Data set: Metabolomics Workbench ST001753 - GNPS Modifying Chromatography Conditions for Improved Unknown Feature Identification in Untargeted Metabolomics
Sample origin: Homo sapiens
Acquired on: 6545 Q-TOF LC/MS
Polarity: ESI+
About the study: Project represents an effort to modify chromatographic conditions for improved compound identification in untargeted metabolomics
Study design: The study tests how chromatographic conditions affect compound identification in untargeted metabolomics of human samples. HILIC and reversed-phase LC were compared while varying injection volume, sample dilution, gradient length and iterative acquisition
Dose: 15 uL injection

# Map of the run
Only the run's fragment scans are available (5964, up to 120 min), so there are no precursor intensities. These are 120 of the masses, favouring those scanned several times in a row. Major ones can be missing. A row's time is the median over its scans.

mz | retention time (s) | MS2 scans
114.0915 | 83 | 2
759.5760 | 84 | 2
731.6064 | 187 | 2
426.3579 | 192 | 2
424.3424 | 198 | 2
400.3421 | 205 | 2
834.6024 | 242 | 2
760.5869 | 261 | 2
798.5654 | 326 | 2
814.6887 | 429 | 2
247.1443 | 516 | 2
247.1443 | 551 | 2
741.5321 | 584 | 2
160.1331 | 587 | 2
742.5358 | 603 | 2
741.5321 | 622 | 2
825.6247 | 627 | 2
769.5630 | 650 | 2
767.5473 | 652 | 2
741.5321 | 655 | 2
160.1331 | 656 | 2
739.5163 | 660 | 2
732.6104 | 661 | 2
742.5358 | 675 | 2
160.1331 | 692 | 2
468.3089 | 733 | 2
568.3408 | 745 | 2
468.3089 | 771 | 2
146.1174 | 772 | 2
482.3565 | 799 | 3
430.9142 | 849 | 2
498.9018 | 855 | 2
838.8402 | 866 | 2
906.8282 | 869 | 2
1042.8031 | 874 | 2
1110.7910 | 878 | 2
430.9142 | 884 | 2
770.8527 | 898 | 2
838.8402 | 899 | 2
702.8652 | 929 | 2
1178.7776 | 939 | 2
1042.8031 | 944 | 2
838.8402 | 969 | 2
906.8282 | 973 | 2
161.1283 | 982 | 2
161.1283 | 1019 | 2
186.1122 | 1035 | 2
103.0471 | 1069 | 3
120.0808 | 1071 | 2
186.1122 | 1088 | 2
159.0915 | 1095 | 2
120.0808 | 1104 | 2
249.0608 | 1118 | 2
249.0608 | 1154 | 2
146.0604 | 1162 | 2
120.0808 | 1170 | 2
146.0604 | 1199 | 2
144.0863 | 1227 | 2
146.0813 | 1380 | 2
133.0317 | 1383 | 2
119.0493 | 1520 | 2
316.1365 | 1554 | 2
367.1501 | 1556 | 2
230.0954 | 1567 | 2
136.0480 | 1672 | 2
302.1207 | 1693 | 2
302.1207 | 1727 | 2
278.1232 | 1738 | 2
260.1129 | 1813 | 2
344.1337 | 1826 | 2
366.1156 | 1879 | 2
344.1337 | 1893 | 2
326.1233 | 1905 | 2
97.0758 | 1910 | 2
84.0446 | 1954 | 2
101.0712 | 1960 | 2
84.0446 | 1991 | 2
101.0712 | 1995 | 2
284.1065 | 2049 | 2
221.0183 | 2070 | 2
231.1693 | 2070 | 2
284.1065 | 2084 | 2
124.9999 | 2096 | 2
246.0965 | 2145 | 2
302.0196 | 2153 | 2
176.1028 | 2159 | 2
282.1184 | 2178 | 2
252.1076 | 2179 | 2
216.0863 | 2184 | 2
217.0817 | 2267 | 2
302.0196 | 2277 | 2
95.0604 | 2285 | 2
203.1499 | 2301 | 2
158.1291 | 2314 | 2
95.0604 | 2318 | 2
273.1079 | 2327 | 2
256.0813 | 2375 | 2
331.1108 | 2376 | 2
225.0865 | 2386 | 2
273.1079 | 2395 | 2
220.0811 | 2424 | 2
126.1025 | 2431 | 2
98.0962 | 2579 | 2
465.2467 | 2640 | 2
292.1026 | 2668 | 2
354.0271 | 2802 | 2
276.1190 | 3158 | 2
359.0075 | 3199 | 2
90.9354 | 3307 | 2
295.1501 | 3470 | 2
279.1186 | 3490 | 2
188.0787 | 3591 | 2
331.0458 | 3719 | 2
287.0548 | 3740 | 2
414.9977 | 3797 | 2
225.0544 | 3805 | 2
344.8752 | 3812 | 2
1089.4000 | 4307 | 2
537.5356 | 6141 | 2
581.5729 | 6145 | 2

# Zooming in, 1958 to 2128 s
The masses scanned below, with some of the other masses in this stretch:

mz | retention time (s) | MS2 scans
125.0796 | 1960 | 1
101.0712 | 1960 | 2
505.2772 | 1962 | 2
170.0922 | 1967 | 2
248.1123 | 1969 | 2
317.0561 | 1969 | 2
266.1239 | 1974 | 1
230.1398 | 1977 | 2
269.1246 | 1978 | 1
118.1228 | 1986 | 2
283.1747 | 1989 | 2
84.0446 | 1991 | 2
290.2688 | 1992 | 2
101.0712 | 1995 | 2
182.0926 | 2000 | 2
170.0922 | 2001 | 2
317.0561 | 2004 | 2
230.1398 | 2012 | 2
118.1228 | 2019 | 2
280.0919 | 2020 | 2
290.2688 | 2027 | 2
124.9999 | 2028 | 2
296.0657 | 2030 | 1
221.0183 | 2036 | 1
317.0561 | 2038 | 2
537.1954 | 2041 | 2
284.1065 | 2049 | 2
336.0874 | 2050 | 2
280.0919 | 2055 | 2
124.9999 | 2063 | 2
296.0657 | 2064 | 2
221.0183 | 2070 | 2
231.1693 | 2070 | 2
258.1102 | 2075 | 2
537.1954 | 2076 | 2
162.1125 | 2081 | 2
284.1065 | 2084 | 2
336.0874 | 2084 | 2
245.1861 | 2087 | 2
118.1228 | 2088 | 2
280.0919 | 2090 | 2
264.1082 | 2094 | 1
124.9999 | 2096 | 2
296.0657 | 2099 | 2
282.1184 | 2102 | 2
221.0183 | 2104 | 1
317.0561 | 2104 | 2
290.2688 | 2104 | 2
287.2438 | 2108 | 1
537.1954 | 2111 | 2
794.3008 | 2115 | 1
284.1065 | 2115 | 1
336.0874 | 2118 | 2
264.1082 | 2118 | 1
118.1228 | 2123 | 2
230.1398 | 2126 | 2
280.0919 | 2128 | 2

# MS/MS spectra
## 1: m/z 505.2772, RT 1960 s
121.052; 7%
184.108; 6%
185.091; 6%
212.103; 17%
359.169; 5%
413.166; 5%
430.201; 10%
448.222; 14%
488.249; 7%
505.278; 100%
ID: Ion formula probably C24H37N6O6+. Confidence 0.61.
Peaks: m/z 505.278 C24H37N6O6+ precursor | m/z 488.249 C24H34N5O6+ loss of NH3 | m/z 359.169 C18H23N4O4+ | m/z 212.103 C9H14N3O3+ | m/z 185.091 C8H13N2O3+ | m/z 184.108 C8H14N3O2+ | m/z 121.052 C7H7NO+•

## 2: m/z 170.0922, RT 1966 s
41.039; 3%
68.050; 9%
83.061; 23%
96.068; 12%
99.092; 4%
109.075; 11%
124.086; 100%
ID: Likely 1-Methyl-L-histidine, Cn1cnc(CC(N)C(=O)O)c1 (C7H11N3O2, [M+H]+). Confidence 0.87. Class: Carboxylic acids and derivatives.
Peaks: m/z 124.086 C6H10N3+ loss of CH2O2 | m/z 83.061 C4H7N2+ (piece *c1cn(C)cn1) | m/z 68.050 C4H6N+
Possible structures for C7H11N3O2 [M+H]+ (probability): 0.87 1-Methyl-L-histidine, Cn1cnc(CC(N)C(=O)O)c1 | 0.13 other

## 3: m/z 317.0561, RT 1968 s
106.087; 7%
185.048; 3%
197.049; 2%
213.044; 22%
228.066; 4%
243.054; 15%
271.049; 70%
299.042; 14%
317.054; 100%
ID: Neutral losses: CH2O2 to 271.049. Tentative formulas, best first: C10H13N4O6S+, score 0.16. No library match.

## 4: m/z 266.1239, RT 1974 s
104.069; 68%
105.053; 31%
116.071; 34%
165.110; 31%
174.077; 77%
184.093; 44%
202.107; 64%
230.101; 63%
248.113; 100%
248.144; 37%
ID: Ion formula probably C10H20NO7+. Confidence 0.61.
Peaks: m/z 248.113 C10H18NO6+ loss of H2O | m/z 230.101 C10H16NO5+ loss of 2 H2O | m/z 202.107 C9H16NO4+ loss of CH2O2 + H2O | m/z 174.077 C7H12NO4+ loss of C3H8O3 | m/z 116.071 C5H10NO2+

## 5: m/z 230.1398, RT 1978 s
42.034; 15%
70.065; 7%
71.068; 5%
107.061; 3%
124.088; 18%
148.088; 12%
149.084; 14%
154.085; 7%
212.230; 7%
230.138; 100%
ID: Ion formula probably C12H16N5+. A better scan would help confirm this.

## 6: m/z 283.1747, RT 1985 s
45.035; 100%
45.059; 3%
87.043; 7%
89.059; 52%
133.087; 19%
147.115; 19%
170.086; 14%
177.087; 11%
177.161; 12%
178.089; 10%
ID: Ion formula C12H27O7+; adduct and structure open. A better scan would help confirm this.

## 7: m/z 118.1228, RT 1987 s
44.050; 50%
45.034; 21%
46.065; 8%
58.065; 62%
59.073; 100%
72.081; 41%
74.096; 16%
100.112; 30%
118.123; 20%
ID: Likely N,N-Diethylethanolamine, CCN(CC)CCO (C6H15NO, [M+H]+). Confidence 0.80. Class: Organonitrogen compounds.
Peaks: m/z 118.123 C6H16NO+ precursor | m/z 100.112 C6H14N+ loss of H2O | m/z 74.096 C4H12N+ loss of C2H4O | m/z 72.081 C4H10N+ loss of C2H6O | m/z 58.065 C3H8N+ loss of C3H8O | m/z 46.065 C2H8N+ loss of C4H8O | m/z 45.034 C2H5O+ loss of C4H11N | m/z 44.050 C2H6N+ loss of C4H10O
Possible structures for C6H15NO [M+H]+ (probability): 0.80 N,N-Diethylethanolamine, CCN(CC)CCO | 0.20 other

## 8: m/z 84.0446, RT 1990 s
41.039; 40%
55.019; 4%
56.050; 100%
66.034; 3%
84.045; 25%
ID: Ion C4H6NO+, likely [M+H]+ of C4H5NO; structure open. Confidence 0.90.
Peaks: m/z 84.045 C4H6NO+ precursor | m/z 56.050 C3H6N+ loss of CO | m/z 41.039 C3H5+ loss of HNCO

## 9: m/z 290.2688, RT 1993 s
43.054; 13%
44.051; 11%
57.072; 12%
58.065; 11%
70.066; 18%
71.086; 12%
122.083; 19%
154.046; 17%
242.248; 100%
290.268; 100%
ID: Ion formula probably C16H36NO3+. Confidence 0.86.
Peaks: m/z 290.268 C16H36NO3+ precursor | m/z 242.248 C15H32NO+ loss of CH4O2 | m/z 71.086 C5H11+ | m/z 70.066 C4H8N+ | m/z 58.065 C3H8N+ | m/z 43.054 C3H7+
Possible structures for C16H32O3 [M+NH4]+ (probability): 0.10 16-hydroxypalmitic acid, O=C(O)CCCCCCCCCCCCCCCO | 0.04 hydroxyhexadecanoate, CCCCCCCCCCCCCCC(O)C(=O)O | 0.86 other

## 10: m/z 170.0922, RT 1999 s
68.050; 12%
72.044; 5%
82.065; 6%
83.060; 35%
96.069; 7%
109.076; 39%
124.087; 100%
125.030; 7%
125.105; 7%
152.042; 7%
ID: Likely 1-Methyl-L-histidine, Cn1cnc(CC(N)C(=O)O)c1 (C7H11N3O2, [M+H]+). Confidence 0.85. Class: Carboxylic acids and derivatives.
Peaks: m/z 124.087 C6H10N3+ loss of CH2O2 | m/z 109.076 C6H9N2+ loss of CH3NO2 | m/z 83.060 C4H7N2+ (piece *c1cn(C)cn1) | m/z 82.065 C5H8N+ loss of C2H4N2O2 | m/z 72.044 C3H6NO+ loss of C4H6N2O | m/z 68.050 C4H6N+
Possible structures for C7H11N3O2 [M+H]+ (probability): 0.85 1-Methyl-L-histidine, Cn1cnc(CC(N)C(=O)O)c1 | 0.15 other

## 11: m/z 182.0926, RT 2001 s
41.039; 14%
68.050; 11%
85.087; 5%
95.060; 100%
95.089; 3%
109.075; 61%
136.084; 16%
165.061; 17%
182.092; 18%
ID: Ion formula probably C8H12N3O2+. Confidence 0.68.
Peaks: m/z 182.092 C8H12N3O2+ precursor | m/z 95.060 C5H7N2+ loss of C3H5NO2 | m/z 68.050 C4H6N+ | m/z 41.039 C3H5+

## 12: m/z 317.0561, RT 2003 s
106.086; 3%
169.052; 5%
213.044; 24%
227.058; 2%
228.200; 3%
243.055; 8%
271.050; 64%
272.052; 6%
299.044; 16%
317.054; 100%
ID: Neutral losses: H2O to 299.044, CH2O2 to 271.050, C2H2O3 to 243.055. Tentative formulas, best first: C10H13N4O6S+, score 0.23. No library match.

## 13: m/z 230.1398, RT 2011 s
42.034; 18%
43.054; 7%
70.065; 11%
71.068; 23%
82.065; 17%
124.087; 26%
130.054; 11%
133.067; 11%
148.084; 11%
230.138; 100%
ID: Ion formula C12H16N5+; adduct and structure open. Confidence 0.92. Class: Diazines. A better scan would help confirm this.
Peaks: m/z 230.138 C12H16N5+ precursor | m/z 124.087 C6H10N3+ | m/z 82.065 C5H8N+ | m/z 70.065 C4H8N+ | m/z 43.054 C3H7+ | m/z 42.034 C2H4N+

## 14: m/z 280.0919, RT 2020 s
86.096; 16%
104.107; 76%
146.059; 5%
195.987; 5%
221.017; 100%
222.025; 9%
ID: Ion formula C8H20NNaO6P+; adduct and structure open. Another ion of the same compound would help confirm this.

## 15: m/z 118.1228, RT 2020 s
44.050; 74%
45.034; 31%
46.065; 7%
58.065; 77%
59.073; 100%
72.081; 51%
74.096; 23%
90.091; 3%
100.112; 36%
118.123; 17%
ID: Likely N,N-Diethylethanolamine, CCN(CC)CCO (C6H15NO, [M+H]+). Confidence 0.80. Class: Organonitrogen compounds.
Peaks: m/z 118.123 C6H16NO+ precursor | m/z 100.112 C6H14N+ loss of H2O | m/z 74.096 C4H12N+ loss of C2H4O | m/z 72.081 C4H10N+ loss of C2H6O | m/z 58.065 C3H8N+ loss of C3H8O | m/z 46.065 C2H8N+ loss of C4H8O | m/z 45.034 C2H5O+ loss of C4H11N | m/z 44.050 C2H6N+ loss of C4H10O
Possible structures for C6H15NO [M+H]+ (probability): 0.80 N,N-Diethylethanolamine, CCN(CC)CCO | 0.20 other

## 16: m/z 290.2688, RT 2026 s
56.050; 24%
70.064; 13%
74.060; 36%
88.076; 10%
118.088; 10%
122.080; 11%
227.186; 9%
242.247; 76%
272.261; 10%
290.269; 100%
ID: Tentatively N,N-bis(2-hydroxyethyl)dodecan-1-amine oxide, CCCCCCCCCCCC[N+]([O-])(CCO)CCO or a related isomer (C16H35NO3, [M+H]+). Confidence 0.57. Class: Organonitrogen compounds. A better scan would help confirm this.
Peaks: m/z 290.269 C16H36NO3+ precursor | m/z 242.247 C15H32NO+ loss of CH4O2 | m/z 88.076 C4H10NO+ | m/z 74.060 C3H8NO+ | m/z 56.050 C3H6N+

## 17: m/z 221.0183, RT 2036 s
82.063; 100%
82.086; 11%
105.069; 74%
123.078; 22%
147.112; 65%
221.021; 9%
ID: Formula: undetermined. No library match.

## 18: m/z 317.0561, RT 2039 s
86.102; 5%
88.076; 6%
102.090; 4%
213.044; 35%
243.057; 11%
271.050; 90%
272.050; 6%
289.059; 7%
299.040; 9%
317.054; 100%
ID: Neutral losses: CH2O2 to 271.050. Fragments with one fitting formula: 88.076 C4H10NO+. Tentative formulas, best first: C10H13N4O6S+, score 0.14. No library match.

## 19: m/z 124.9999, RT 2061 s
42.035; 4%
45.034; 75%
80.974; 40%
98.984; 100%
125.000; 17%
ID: Ion formula C2H6O4P+; adduct and structure open. May be an in-source fragment. Confidence 0.99.
Peaks: m/z 125.000 C2H6O4P+ precursor | m/z 98.984 H4O4P+ loss of C2H2 | m/z 80.974 H2O3P+ loss of C2H4O | m/z 45.034 C2H5O+ loss of HPO3

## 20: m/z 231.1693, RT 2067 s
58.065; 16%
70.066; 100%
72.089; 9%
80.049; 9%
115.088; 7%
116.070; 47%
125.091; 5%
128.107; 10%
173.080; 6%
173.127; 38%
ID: Ion formula C11H23N2O3+; adduct and structure open. Confidence 0.98.
Peaks: m/z 128.107 C7H14NO+ | m/z 116.070 C5H10NO2+ | m/z 80.049 C5H6N+ | m/z 70.066 C4H8N+ | m/z 58.065 C3H8N+

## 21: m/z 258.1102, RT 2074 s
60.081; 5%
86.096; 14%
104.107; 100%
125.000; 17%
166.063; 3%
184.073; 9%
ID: [M]+, C8H21NO6P, C[N+](C)(C)CCOP(=O)(O)OCC(O)CO, Glycero-3-phosphocholine [level 2] No standard was run, so an isomer is possible. Class: Lipids and lipid-like molecules > Glycerophospholipids.
Peaks: m/z 184.073 C5H15NO4P+ loss of C3H6O2 | m/z 125.000 C2H6O4P+ | m/z 104.107 C5H14NO+ | m/z 86.096 C5H12N+ | m/z 60.081 C3H10N+

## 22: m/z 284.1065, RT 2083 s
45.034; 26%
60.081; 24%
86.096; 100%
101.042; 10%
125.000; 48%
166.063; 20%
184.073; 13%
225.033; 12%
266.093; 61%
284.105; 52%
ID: Neutral losses: C3H9N to 225.033. Fragments with one fitting formula: 86.096 C5H12N+, 60.081 C3H10N+, 45.034 C2H5O+. Formula: undetermined. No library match.

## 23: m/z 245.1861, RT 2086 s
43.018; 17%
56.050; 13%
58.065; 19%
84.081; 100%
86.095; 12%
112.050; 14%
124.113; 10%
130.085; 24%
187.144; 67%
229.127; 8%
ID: Fragments with one fitting formula: 84.081 C5H10N+, 58.065 C3H8N+, 56.050 C3H6N+, 43.018 C2H3O+. Commonly read as 84.081 (lysine or pipecolate immonium), though other structures fit. Tentative formulas, best first: C12H25N2O3+, score 0.38. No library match.

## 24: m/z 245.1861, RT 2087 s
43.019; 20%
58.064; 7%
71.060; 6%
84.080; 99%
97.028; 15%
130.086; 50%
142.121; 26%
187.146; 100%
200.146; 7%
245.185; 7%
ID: Ion C12H25N2O3+, likely [M+H]+ of C12H24N2O3; structure open. Confidence 0.99. Class: Carboxylic acids and derivatives.
Peaks: m/z 245.185 C12H25N2O3+ precursor | m/z 130.086 C6H12NO2+ | m/z 97.028 C5H5O2+ | m/z 84.080 C5H10N+ | m/z 71.060 C3H7N2+ | m/z 43.019 C2H3O+
Possible structures for C12H24N2O3 [M+H]+ (probability): 0.13 CC(=O)CC(C)(C)NCCCCC(N)C(=O)O (in silico) | 0.87 other

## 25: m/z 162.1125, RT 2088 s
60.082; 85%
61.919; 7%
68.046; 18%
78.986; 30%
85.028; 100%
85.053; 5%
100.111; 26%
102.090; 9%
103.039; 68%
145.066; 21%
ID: Likely Carnitine, C[N+](C)(C)CC(O)CC(=O)O (C7H16NO3, [M]+). A better scan would help confirm this. Confidence 0.81.
Peaks: m/z 103.039 C4H7O3+ (piece *CC(O)CC(=O)O) | m/z 85.028 C4H5O2+ acylcarnitine marker | m/z 60.082 C3H10N+ protonated trimethylamine
Possible structures for C7H16NO3 [M]+ (probability): 0.81 Carnitine, C[N+](C)(C)CC(O)CC(=O)O | 0.19 other

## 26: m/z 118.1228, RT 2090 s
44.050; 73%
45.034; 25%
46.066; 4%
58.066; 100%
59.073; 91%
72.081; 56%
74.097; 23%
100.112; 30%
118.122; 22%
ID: Likely N,N-Diethylethanolamine, CCN(CC)CCO (C6H15NO, [M+H]+). Confidence 0.80. Class: Organonitrogen compounds.
Peaks: m/z 118.122 C6H16NO+ precursor | m/z 100.112 C6H14N+ loss of H2O | m/z 74.097 C4H12N+ loss of C2H4O | m/z 72.081 C4H10N+ loss of C2H6O | m/z 58.066 C3H8N+ loss of C3H8O | m/z 45.034 C2H5O+ loss of C4H11N | m/z 44.050 C2H6N+ loss of C4H10O
Possible structures for C6H15NO [M+H]+ (probability): 0.80 N,N-Diethylethanolamine, CCN(CC)CCO | 0.20 other

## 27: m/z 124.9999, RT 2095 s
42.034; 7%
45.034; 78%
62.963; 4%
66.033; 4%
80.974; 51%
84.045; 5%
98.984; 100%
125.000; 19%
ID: Ion formula C2H6O4P+; adduct and structure open. May be an in-source fragment. Confidence 0.99.
Peaks: m/z 125.000 C2H6O4P+ precursor | m/z 98.984 H4O4P+ loss of C2H2 | m/z 80.974 H2O3P+ loss of C2H4O | m/z 45.034 C2H5O+ loss of HPO3

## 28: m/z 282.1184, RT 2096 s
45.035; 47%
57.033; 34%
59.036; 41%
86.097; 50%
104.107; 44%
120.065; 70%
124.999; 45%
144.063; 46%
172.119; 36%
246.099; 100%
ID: Ion formula probably C10H20NO8+.

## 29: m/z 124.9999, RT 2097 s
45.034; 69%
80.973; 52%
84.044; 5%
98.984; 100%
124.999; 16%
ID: Ion C2H6O4P+, likely [M+H]+ of C2H5O4P; structure open. Confidence 0.74.
Peaks: m/z 124.999 C2H6O4P+ precursor | m/z 98.984 H4O4P+ loss of C2H2 | m/z 80.973 H2O3P+ loss of C2H4O | m/z 45.034 C2H5O+ loss of HPO3
Possible structures (probability): 0.39 O=P1(O)OCCO1 as [M+H]+ | 0.08 2-Hydroxyethyl phosphate, O=P(O)(O)OCCO as [M+H-H2O]+ | 0.53 other

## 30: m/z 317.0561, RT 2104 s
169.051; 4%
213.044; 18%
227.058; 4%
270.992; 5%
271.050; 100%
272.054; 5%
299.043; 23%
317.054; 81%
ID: Neutral losses: CH2O2 to 271.050. Tentative formulas, best first: C15H10FN2O5+, score 0.68; C10H13N4O6S+, score 0.14. If right, neutral C15H9FN2O5, [M+H]+. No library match.

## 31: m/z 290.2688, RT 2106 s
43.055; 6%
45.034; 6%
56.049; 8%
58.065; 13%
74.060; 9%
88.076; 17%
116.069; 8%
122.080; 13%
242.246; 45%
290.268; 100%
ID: Ion formula probably C16H36NO3+.

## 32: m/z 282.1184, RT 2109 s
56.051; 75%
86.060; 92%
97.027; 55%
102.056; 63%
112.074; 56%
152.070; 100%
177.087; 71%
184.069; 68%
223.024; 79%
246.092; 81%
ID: Ion formula probably C10H20NO8+. A better scan would help confirm this.

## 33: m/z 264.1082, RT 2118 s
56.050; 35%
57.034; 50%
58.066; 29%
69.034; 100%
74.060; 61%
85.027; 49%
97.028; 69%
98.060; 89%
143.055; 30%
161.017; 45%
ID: Ion formula C10H18NO7+; adduct and structure open. Confidence 0.99.
Peaks: m/z 98.060 C5H8NO+ | m/z 97.028 C5H5O2+ | m/z 74.060 C3H8NO+ | m/z 69.034 C4H5O+ | m/z 57.034 C3H5O+ | m/z 56.050 C3H6N+

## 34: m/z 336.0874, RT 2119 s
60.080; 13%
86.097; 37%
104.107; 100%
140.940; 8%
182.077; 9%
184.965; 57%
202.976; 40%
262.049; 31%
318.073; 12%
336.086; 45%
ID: Fragments with one fitting formula: 104.107 C5H14NO+, 86.097 C5H12N+, 60.080 C3H10N+. Commonly read as 104.107 (choline), 86.097 (leucine or isoleucine immonium), though other structures fit. Formula: undetermined. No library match.

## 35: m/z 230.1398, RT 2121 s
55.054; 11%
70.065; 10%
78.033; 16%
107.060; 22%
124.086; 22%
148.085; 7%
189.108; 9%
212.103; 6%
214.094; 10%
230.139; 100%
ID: Ion formula C12H16N5+; adduct and structure open. A better scan would help confirm this.

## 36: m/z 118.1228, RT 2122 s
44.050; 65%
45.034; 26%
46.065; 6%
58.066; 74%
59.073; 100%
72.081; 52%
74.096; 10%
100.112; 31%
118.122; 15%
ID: Likely N,N-Diethylethanolamine, CCN(CC)CCO (C6H15NO, [M+H]+). Confidence 0.80. Class: Organonitrogen compounds.
Peaks: m/z 118.122 C6H16NO+ precursor | m/z 100.112 C6H14N+ loss of H2O | m/z 74.096 C4H12N+ loss of C2H4O | m/z 72.081 C4H10N+ loss of C2H6O | m/z 58.066 C3H8N+ loss of C3H8O | m/z 46.065 C2H8N+ loss of C4H8O | m/z 45.034 C2H5O+ loss of C4H11N | m/z 44.050 C2H6N+ loss of C4H10O
Possible structures for C6H15NO [M+H]+ (probability): 0.80 N,N-Diethylethanolamine, CCN(CC)CCO | 0.20 other

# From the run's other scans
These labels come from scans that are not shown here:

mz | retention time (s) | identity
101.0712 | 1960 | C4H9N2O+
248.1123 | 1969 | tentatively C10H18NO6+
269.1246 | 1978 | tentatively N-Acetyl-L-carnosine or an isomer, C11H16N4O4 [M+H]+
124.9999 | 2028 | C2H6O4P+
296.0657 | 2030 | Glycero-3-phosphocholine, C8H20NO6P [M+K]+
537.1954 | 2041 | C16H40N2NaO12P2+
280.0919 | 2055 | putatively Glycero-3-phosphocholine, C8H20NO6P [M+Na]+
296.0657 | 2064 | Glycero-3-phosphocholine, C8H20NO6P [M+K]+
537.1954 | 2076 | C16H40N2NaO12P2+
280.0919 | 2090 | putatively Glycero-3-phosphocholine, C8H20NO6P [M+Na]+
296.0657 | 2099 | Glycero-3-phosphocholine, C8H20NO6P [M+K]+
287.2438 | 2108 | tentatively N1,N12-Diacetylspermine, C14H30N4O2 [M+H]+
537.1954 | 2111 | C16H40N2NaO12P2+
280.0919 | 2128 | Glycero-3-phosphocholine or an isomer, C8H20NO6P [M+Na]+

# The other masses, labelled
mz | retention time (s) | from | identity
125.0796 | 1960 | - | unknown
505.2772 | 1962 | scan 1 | tentatively C24H37N6O6+
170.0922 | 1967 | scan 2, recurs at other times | likely 1-Methyl-L-histidine, C7H11N3O2 [M+H]+ (perhaps background, or a peak's tail)
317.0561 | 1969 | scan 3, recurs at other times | unknown (perhaps background, or a peak's tail)
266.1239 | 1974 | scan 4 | tentatively C10H20NO7+
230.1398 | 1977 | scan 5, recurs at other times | tentatively C12H16N5+ (perhaps background, or a peak's tail)
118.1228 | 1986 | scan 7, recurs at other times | likely N,N-Diethylethanolamine, C6H15NO [M+H]+, usually a lab contaminant (perhaps background, or a peak's tail)
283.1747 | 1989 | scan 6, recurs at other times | probably C12H27O7+ (perhaps background, or a peak's tail)
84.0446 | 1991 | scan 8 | probably C4H5NO [M+H]+
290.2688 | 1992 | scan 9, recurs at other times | tentatively C16H36NO3+ (perhaps background, or a peak's tail)
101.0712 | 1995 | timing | probably [M+NH4]+ of the molecule that gives 84.0446 (C4H5NO)
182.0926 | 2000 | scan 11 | tentatively C8H12N3O2+
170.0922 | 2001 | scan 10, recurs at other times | likely 1-Methyl-L-histidine, C7H11N3O2 [M+H]+ (perhaps background, or a peak's tail)
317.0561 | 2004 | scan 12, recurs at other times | unknown (perhaps background, or a peak's tail)
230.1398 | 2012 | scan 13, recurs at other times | probably C12H16N5+ (perhaps background, or a peak's tail)
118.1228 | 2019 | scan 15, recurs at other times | likely N,N-Diethylethanolamine, C6H15NO [M+H]+, usually a lab contaminant (perhaps background, or a peak's tail)
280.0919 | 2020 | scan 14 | probably C8H20NNaO6P+
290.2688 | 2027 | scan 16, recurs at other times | tentatively N,N-bis(2-hydroxyethyl)dodecan-1-amine oxide or an isomer, C16H35NO3 [M+H]+, usually a lab contaminant (perhaps background, or a peak's tail)
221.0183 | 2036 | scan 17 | unknown
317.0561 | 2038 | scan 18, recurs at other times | unknown (perhaps background, or a peak's tail)
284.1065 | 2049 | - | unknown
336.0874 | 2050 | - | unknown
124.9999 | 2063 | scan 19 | C2H6O4P+
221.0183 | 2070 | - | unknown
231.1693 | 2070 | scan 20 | C11H23N2O3+
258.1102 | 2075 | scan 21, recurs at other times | putatively Glycero-3-phosphocholine, C8H21NO6P [M]+ (perhaps background, or a peak's tail)
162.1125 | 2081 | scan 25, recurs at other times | likely Carnitine, C7H16NO3 [M]+ (perhaps background, or a peak's tail)
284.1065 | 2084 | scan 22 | unknown
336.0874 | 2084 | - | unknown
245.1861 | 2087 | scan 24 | probably C12H24N2O3 [M+H]+
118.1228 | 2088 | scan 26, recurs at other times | likely N,N-Diethylethanolamine, C6H15NO [M+H]+, usually a lab contaminant (perhaps background, or a peak's tail)
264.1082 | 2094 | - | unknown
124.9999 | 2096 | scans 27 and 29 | probably C2H5O4P [M+H]+
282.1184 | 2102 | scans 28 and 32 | tentatively C10H20NO8+
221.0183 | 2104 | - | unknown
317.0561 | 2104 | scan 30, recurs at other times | unknown (perhaps background, or a peak's tail)
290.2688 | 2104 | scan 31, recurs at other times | tentatively C16H36NO3+ (perhaps background, or a peak's tail)
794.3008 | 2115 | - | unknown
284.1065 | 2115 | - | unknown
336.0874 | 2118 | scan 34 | unknown
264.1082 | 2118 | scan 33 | C10H18NO7+
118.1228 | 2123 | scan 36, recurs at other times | likely N,N-Diethylethanolamine, C6H15NO [M+H]+, usually a lab contaminant (perhaps background, or a peak's tail)
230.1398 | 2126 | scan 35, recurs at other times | probably C12H16N5+ (perhaps background, or a peak's tail)

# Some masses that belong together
- At 1991 s, 2 masses probably come from one molecule, C4H5NO: 84.0446 [M+H]+ and 101.0712 [M+NH4]+.